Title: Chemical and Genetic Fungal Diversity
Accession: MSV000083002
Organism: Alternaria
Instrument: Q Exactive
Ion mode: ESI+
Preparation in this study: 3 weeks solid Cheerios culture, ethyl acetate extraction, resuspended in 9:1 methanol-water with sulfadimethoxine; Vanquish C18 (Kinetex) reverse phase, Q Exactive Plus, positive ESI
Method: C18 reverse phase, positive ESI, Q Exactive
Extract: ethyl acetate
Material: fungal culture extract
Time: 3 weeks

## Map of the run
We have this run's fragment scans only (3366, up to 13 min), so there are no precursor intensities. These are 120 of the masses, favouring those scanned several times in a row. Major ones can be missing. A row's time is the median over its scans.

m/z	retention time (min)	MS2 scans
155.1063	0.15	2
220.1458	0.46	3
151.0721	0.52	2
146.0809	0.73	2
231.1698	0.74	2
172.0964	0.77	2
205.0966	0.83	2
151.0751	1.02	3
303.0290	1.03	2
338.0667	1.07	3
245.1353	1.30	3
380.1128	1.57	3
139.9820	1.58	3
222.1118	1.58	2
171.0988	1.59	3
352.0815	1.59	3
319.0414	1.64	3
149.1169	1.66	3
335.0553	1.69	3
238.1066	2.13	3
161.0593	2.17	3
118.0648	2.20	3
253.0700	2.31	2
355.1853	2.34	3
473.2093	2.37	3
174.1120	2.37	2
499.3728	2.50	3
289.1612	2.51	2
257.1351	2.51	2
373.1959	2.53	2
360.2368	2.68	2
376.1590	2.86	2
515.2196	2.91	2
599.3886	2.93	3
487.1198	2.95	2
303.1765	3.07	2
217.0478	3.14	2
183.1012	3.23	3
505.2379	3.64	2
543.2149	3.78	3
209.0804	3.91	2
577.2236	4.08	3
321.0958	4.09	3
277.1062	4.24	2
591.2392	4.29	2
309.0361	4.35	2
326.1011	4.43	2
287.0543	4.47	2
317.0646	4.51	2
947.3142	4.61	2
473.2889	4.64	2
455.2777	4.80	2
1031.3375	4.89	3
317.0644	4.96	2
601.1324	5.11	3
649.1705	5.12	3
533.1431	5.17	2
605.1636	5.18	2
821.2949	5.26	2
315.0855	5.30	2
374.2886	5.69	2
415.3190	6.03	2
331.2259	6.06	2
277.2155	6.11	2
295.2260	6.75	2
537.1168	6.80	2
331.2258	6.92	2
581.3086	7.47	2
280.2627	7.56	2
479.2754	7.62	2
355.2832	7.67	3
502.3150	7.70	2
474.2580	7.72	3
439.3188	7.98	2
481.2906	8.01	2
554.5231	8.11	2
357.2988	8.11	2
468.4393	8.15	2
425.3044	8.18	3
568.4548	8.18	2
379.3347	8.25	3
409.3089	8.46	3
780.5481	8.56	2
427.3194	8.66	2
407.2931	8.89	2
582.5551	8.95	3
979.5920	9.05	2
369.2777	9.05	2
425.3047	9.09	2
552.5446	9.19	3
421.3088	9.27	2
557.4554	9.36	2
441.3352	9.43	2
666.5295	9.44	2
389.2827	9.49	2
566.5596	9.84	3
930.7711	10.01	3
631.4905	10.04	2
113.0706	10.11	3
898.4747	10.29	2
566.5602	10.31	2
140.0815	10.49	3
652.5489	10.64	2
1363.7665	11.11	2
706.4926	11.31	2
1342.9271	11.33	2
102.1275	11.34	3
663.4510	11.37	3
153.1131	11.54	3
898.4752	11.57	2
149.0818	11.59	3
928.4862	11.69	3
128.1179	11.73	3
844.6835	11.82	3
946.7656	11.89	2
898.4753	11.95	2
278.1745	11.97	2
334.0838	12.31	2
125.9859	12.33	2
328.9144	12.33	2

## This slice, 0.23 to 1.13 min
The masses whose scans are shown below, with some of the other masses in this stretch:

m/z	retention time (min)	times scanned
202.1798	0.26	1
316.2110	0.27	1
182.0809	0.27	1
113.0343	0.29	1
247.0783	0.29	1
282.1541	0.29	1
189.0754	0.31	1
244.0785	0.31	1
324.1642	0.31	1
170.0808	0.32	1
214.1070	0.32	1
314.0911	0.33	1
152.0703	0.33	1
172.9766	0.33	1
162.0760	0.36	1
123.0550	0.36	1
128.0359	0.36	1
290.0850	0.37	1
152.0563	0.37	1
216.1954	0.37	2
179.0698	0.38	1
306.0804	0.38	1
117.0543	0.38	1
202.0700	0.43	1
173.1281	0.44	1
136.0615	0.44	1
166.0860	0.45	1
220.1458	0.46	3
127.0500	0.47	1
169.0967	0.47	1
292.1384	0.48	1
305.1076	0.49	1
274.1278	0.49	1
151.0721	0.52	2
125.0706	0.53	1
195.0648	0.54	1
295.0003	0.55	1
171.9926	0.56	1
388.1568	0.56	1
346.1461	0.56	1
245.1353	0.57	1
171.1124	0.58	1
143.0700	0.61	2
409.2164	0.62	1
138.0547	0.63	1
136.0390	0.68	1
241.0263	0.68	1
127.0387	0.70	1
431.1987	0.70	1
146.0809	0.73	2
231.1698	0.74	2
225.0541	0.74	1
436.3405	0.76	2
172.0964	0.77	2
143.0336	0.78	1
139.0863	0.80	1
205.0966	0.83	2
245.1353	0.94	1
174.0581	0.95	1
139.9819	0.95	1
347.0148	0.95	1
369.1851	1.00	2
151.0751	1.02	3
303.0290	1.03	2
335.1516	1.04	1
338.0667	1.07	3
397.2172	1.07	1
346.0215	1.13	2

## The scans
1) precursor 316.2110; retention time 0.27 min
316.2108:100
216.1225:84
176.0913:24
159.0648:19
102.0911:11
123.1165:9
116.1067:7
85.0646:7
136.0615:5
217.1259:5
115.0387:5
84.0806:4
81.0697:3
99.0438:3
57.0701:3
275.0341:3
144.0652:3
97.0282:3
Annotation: [M+H]+ of C16H29NO5; best candidate, uncertain: COC(=O)CCC(=O)OCCN1C(C)(C)CC(O)CC1(C)C.
Possible structures for C16H29NO5 [M+H]+ (probability):
0.64 COC(=O)CCC(=O)OCCN1C(C)(C)CC(O)CC1(C)C
0.06 C=C(CC(=O)OC)OOCCN1C(C)(C)CC(O)CC1(C)C
0.03 COC(=O)CCC(=O)OCCN1C(C)(C)CCC(O)C1(C)C
0.27 other

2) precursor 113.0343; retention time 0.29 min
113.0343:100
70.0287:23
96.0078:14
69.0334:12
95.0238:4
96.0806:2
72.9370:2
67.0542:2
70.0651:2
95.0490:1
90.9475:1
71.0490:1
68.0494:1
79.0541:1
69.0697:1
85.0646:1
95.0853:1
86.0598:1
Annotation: Losses from the precursor: NH3 to 96.0078, H2O to 95.0238, HNCO to 70.0287. [M+H]+ of C4H4N2O2, probably Uracil, O=c1cc[nH]c(=O)[nH]1. Class: Diazines.
Possible structures for C4H4N2O2 [M+H]+ (probability):
0.79 Uracil, O=c1cc[nH]c(=O)[nH]1
0.21 other

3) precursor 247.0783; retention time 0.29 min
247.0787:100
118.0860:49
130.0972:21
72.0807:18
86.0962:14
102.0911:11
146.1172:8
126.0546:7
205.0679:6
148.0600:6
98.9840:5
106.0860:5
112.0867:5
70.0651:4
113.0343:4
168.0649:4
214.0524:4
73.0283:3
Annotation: Losses from the precursor: C2H2O to 205.0679. Low-mass fragments fit 126.0546 C6H8NO2+, 113.0343 C4H5N2O2+, 112.0867 C5H10N3+, 72.0807 C4H10N+, 70.0651 C4H8N+. No confident formula. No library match.

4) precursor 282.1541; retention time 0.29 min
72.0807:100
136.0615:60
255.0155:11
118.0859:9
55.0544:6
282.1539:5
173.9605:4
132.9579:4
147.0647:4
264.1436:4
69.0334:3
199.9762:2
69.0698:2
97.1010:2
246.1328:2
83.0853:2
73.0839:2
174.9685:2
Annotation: Peaks explained: 118.0859 C5H12NO2+, 72.0807 C4H10N+, 55.0544 C4H7+. Best ion formula, uncertain: C11H24NO7+.

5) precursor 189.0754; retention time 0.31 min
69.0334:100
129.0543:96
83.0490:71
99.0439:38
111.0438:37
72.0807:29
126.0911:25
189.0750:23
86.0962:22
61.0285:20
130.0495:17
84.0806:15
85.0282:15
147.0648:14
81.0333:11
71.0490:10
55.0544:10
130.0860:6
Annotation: Losses from the precursor: C2H2O to 147.0648, C2H4O2 to 129.0543. Low-mass fragments fit 129.0543 C6H9O3+, 111.0438 C6H7O2+, 99.0439 C5H7O2+, 83.0490 C5H7O+, 69.0334 C4H5O+. No confident formula. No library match.

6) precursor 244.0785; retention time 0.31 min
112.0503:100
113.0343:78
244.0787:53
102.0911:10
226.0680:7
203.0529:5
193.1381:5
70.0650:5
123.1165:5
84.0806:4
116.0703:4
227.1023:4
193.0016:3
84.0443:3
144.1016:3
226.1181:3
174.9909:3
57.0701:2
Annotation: The ion is C8H15NNaO6+. This scan alone may not settle the call.

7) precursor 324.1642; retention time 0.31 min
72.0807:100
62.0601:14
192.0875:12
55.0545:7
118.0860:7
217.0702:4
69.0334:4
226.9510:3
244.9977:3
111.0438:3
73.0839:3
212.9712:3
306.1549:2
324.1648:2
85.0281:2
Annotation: The ion is C13H26NO8+. Class: Carboxylic acids and derivatives.

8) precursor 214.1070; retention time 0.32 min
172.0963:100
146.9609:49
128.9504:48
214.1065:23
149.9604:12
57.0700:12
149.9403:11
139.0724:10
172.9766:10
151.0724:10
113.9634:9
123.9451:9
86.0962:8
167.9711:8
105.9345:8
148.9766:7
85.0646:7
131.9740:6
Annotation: Losses from the precursor: C2H2O to 172.0963. Likely formula C10H15NO4 ([M+H]+, ion C10H16NO4+). Some main peaks are unassigned, so the spectrum may be mixed.

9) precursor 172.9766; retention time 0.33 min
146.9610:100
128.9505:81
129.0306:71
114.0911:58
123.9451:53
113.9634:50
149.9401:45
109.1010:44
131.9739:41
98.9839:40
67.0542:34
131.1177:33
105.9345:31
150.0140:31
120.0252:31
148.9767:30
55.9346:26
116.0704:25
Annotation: Reads as inorganic or metal-containing ion.

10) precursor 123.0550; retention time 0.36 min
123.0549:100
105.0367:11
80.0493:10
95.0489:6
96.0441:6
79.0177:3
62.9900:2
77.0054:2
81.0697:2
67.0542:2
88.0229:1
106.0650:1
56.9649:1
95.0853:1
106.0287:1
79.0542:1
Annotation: Losses from the precursor: HCN to 96.0441, HNCO to 80.0493. C6H6N2O, seen as [M+H]+; assigned to Nicotinamide, NC(=O)c1cccnc1.

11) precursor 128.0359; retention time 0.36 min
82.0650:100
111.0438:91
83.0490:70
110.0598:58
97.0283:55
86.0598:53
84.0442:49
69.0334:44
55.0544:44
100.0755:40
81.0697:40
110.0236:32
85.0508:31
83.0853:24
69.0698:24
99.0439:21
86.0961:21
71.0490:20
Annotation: Low-mass fragments fit 110.0236 C5H4NO2+, 97.0283 C5H5O2+, 84.0442 C4H6NO+, 69.0334 C4H5O+. Possible markers: 84.0442 (glutamate or glutamine fragment). No confident formula. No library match.

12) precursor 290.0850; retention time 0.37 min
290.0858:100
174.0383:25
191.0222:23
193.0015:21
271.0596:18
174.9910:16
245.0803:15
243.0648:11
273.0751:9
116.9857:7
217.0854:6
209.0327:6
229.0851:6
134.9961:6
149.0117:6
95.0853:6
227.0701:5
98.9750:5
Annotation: Reads as metal adduct ion.

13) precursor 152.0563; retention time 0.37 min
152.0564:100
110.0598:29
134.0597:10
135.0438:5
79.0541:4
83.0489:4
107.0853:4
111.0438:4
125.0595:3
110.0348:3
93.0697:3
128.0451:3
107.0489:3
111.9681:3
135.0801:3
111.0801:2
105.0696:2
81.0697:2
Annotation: Best ion formula, uncertain: C5H6N5O+.

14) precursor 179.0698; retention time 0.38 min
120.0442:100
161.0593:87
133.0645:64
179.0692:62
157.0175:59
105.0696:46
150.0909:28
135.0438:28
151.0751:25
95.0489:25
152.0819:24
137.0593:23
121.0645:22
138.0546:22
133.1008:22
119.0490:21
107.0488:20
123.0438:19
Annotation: Losses from the precursor: H2O to 161.0593, CO to 151.0751, CH2O2 to 133.0645, C2H2O3 to 105.0696. Fragment formulas: 161.0593 C10H9O2+, 133.0645 C9H9O+. Likely formula C10H10O3 ([M+H]+, ion C10H11O3+).

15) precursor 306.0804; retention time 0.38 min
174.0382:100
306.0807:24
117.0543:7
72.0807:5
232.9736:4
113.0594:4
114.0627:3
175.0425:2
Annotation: Losses from the precursor: C5H8O4 to 174.0382. Likely Guanosine, Nc1nc2c(ncn2C2OC(CO)C(O)C2O)c(=O)[nH]1 or a close isomer (C10H13N5O5, [M+Na]+). Class: Purine nucleosides.
Possible structures for C10H13N5O5 [M+Na]+ (probability):
0.38 Guanosine, Nc1nc2c(ncn2C2OC(CO)C(O)C2O)c(=O)[nH]1
0.62 other

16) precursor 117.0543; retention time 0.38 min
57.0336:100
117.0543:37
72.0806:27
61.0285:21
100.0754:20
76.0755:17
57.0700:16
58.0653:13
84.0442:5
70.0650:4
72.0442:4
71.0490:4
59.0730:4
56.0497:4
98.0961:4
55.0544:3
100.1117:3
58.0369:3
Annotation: Losses from the precursor: C2H4O2 to 57.0336. Assigned product ions: 71.0490 C4H7O+, 61.0285 C2H5O2+, 57.0336 C3H5O+. Likely formula C5H8O3 ([M+H]+, ion C5H9O3+).

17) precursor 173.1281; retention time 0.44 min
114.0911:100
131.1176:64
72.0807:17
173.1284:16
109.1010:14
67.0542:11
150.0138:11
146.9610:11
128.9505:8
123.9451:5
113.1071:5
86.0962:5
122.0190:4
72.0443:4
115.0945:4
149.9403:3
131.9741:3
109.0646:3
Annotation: Likely formula C8H16N2O2 ([M+H]+, ion C8H17N2O2+). Class: Carboxylic acids and derivatives.

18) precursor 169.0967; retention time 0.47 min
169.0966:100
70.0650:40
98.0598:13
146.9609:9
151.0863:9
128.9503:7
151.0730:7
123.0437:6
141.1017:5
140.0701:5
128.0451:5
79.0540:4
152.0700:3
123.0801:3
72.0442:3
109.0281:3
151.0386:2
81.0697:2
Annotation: Assigned product ions: 151.0863 C8H11N2O+, 141.1017 C7H13N2O+, 140.0701 C7H10NO2+, 123.0437 C7H7O2+, 98.0598 C5H8NO+, 70.0650 C4H8N+. The ion is C8H13N2O2+.

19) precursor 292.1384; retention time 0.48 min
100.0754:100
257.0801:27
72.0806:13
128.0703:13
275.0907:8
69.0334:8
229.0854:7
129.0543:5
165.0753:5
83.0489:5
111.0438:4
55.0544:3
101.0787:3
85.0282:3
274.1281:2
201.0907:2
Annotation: The ion is C12H22NO7+. Class: Carboxylic acids and derivatives.

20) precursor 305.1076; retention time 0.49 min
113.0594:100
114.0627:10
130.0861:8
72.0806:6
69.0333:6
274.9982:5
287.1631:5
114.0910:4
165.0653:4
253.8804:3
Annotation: Low-mass fragments fit 72.0806 C4H10N+, 69.0333 C4H5O+. Candidate ion formulas, none certain: C12H22N2O3PS+ 0.63. The first would be C12H21N2O3PS as [M+H]+. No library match.

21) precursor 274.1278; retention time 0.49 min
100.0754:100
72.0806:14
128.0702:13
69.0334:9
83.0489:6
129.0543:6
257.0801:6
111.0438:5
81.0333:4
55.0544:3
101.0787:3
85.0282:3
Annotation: Assigned product ions: 128.0702 C6H10NO2+, 100.0754 C5H10NO+, 72.0806 C4H10N+, 69.0334 C4H5O+. The ion is C12H20NO6+. Class: Carboxylic acids and derivatives.

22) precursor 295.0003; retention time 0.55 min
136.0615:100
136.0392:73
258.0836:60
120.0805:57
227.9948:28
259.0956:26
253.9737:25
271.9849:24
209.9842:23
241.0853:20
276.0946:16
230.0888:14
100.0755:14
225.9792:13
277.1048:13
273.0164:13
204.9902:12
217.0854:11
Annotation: No confident formula. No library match.

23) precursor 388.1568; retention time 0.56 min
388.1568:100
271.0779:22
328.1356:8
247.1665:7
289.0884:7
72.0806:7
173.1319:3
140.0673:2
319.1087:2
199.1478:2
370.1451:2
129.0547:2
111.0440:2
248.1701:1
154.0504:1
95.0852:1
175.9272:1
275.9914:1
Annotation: Assigned product ions: 328.1356 C13H23NNaO7+, 271.0779 C10H16NaO7+. Likely formula C15H27NO9 ([M+Na]+, ion C15H27NNaO9+). Class: Carboxylic acids and derivatives.

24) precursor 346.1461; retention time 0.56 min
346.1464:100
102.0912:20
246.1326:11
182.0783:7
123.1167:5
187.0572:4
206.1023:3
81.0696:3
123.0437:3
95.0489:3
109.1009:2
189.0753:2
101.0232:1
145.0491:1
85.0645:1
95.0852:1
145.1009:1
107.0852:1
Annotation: Low-mass fragments fit 123.1167 C9H15+, 123.0437 C7H7O2+, 102.0912 C5H12NO+, 95.0489 C6H7O+, 81.0696 C6H9+. Candidate ion formulas, none certain: C13H25NNaO8+ 0.28. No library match.

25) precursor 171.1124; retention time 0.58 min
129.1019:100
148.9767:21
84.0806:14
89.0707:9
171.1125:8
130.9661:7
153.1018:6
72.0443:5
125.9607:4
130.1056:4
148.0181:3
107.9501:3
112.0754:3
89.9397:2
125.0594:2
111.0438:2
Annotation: The ion is C8H15N2O2+.

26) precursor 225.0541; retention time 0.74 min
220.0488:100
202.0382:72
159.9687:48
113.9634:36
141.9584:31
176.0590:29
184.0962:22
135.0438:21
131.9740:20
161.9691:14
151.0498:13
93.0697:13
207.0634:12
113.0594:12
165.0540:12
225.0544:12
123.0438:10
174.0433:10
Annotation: Low-mass fragments fit 113.0594 C6H9O2+. No confident formula. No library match.

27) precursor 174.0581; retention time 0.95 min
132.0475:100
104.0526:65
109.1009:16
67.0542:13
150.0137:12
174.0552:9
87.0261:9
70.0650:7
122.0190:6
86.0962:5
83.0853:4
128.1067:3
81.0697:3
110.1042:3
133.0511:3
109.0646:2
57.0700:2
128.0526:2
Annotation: Losses from the precursor: C2H2O to 132.0475. Likely formula C7H11NO2S ([M+H]+, ion C7H12NO2S+).
Possible structures for C7H11NO2S [M+H]+ (probability):
0.24 N-[(3R,4S)-4-methyl-2-oxothiolan-3-yl]acetamide, CC(=O)NC1C(=O)SCC1C
0.76 other

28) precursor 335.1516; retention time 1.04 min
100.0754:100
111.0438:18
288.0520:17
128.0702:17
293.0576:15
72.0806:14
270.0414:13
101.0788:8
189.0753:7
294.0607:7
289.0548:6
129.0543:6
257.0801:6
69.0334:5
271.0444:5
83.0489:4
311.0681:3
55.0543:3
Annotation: Low-mass fragments fit 129.0543 C6H9O3+, 128.0702 C6H10NO2+, 111.0438 C6H7O2+, 100.0754 C5H10NO+, 72.0806 C4H10N+. No confident formula. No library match.

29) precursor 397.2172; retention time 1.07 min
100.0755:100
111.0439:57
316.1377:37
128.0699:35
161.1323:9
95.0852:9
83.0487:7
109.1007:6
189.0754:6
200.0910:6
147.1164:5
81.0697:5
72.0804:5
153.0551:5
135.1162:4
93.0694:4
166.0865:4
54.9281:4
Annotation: Low-mass fragments fit 161.1323 C12H17+, 128.0699 C6H10NO2+, 111.0439 C6H7O2+, 100.0755 C5H10NO+, 95.0852 C7H11+. Candidate ion formulas, none certain: C16H33N2O9+ 0.52. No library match.

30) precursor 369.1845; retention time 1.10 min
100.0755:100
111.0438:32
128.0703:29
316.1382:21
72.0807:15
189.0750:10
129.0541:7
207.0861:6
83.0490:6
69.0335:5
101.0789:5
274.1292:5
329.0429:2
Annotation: Likely formula C14H25NO9 ([M+NH4]+, ion C14H29N2O9+). Class: Carboxylic acids and derivatives.

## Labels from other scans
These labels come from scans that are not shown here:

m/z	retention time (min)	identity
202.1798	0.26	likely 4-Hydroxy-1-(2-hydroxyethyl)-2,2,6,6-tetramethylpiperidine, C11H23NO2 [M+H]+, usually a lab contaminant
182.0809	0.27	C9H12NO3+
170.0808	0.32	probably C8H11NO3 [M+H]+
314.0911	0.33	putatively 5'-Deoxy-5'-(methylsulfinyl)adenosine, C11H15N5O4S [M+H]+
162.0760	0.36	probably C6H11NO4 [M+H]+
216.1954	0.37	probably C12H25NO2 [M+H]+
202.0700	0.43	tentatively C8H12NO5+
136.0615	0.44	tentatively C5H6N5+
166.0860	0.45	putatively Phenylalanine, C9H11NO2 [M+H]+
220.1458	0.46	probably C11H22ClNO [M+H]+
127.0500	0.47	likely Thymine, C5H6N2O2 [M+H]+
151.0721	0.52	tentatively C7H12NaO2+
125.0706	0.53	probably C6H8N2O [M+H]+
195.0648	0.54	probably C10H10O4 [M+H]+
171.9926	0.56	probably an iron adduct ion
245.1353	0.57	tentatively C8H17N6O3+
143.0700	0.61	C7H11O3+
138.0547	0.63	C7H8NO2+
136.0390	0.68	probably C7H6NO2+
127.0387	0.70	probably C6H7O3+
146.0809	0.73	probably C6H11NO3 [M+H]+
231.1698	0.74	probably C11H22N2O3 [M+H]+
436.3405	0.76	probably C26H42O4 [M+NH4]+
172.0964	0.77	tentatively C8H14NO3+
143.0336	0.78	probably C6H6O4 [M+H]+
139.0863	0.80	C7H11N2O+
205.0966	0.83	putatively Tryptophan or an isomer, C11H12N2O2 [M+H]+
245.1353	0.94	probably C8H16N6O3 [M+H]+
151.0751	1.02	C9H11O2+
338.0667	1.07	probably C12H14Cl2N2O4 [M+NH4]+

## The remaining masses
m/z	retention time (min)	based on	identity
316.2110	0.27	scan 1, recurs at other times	tentatively COC(=O)CCC(=O)OCCN1C(C)(C)CC(O)CC1(C)C, C16H29NO5 [M+H]+, usually a lab contaminant (perhaps background, or a peak's tail)
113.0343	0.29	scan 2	likely Uracil, C4H4N2O2 [M+H]+
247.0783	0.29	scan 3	no label
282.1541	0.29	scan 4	tentatively C11H24NO7+
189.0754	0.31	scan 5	no label
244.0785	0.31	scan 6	probably C8H15NNaO6+
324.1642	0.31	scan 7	C13H26NO8+
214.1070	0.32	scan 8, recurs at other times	probably C10H15NO4 [M+H]+ (the spectrum may be mixed) (perhaps background, or a peak's tail)
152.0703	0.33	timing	probably [M+H-H2O]+ of the molecule that gives 170.0808 (C8H11NO3)
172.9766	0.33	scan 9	probably an inorganic or metal-containing ion
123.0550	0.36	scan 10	likely Nicotinamide, C6H6N2O [M+H]+
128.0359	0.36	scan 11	no label
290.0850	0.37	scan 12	probably a metal adduct ion
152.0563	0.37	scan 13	tentatively C5H6N5O+
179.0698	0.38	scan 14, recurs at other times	probably C10H10O3 [M+H]+ (perhaps background, or a peak's tail)
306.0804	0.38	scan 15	likely Guanosine or an isomer, C10H13N5O5 [M+Na]+
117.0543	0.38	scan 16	probably C5H8O3 [M+H]+
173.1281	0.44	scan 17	probably C8H16N2O2 [M+H]+
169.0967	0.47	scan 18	C8H13N2O2+
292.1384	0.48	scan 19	C12H22NO7+
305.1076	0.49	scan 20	no label
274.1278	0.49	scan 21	C12H20NO6+
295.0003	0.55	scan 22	no label
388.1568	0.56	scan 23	probably C15H27NO9 [M+Na]+
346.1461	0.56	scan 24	no label
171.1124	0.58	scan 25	C8H15N2O2+
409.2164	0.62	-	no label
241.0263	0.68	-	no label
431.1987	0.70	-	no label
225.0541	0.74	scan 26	no label
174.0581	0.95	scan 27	probably C7H11NO2S [M+H]+
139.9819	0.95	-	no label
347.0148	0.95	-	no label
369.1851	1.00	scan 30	probably C14H25NO9 [M+NH4]+
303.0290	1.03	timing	probably [M+H-H2O]+ of the molecule that gives 338.0667 (C12H14Cl2N2O4)
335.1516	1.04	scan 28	no label
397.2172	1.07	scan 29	no label
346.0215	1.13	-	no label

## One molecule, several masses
- At 0.32 min, 2 masses probably come from one molecule, C8H11NO3: 170.0808 [M+H]+ and 152.0703 [M+H-H2O]+.
- At 1.07 min, 2 masses probably come from one molecule, C12H14Cl2N2O4: 338.0667 [M+NH4]+ and 303.0290 [M+H-H2O]+.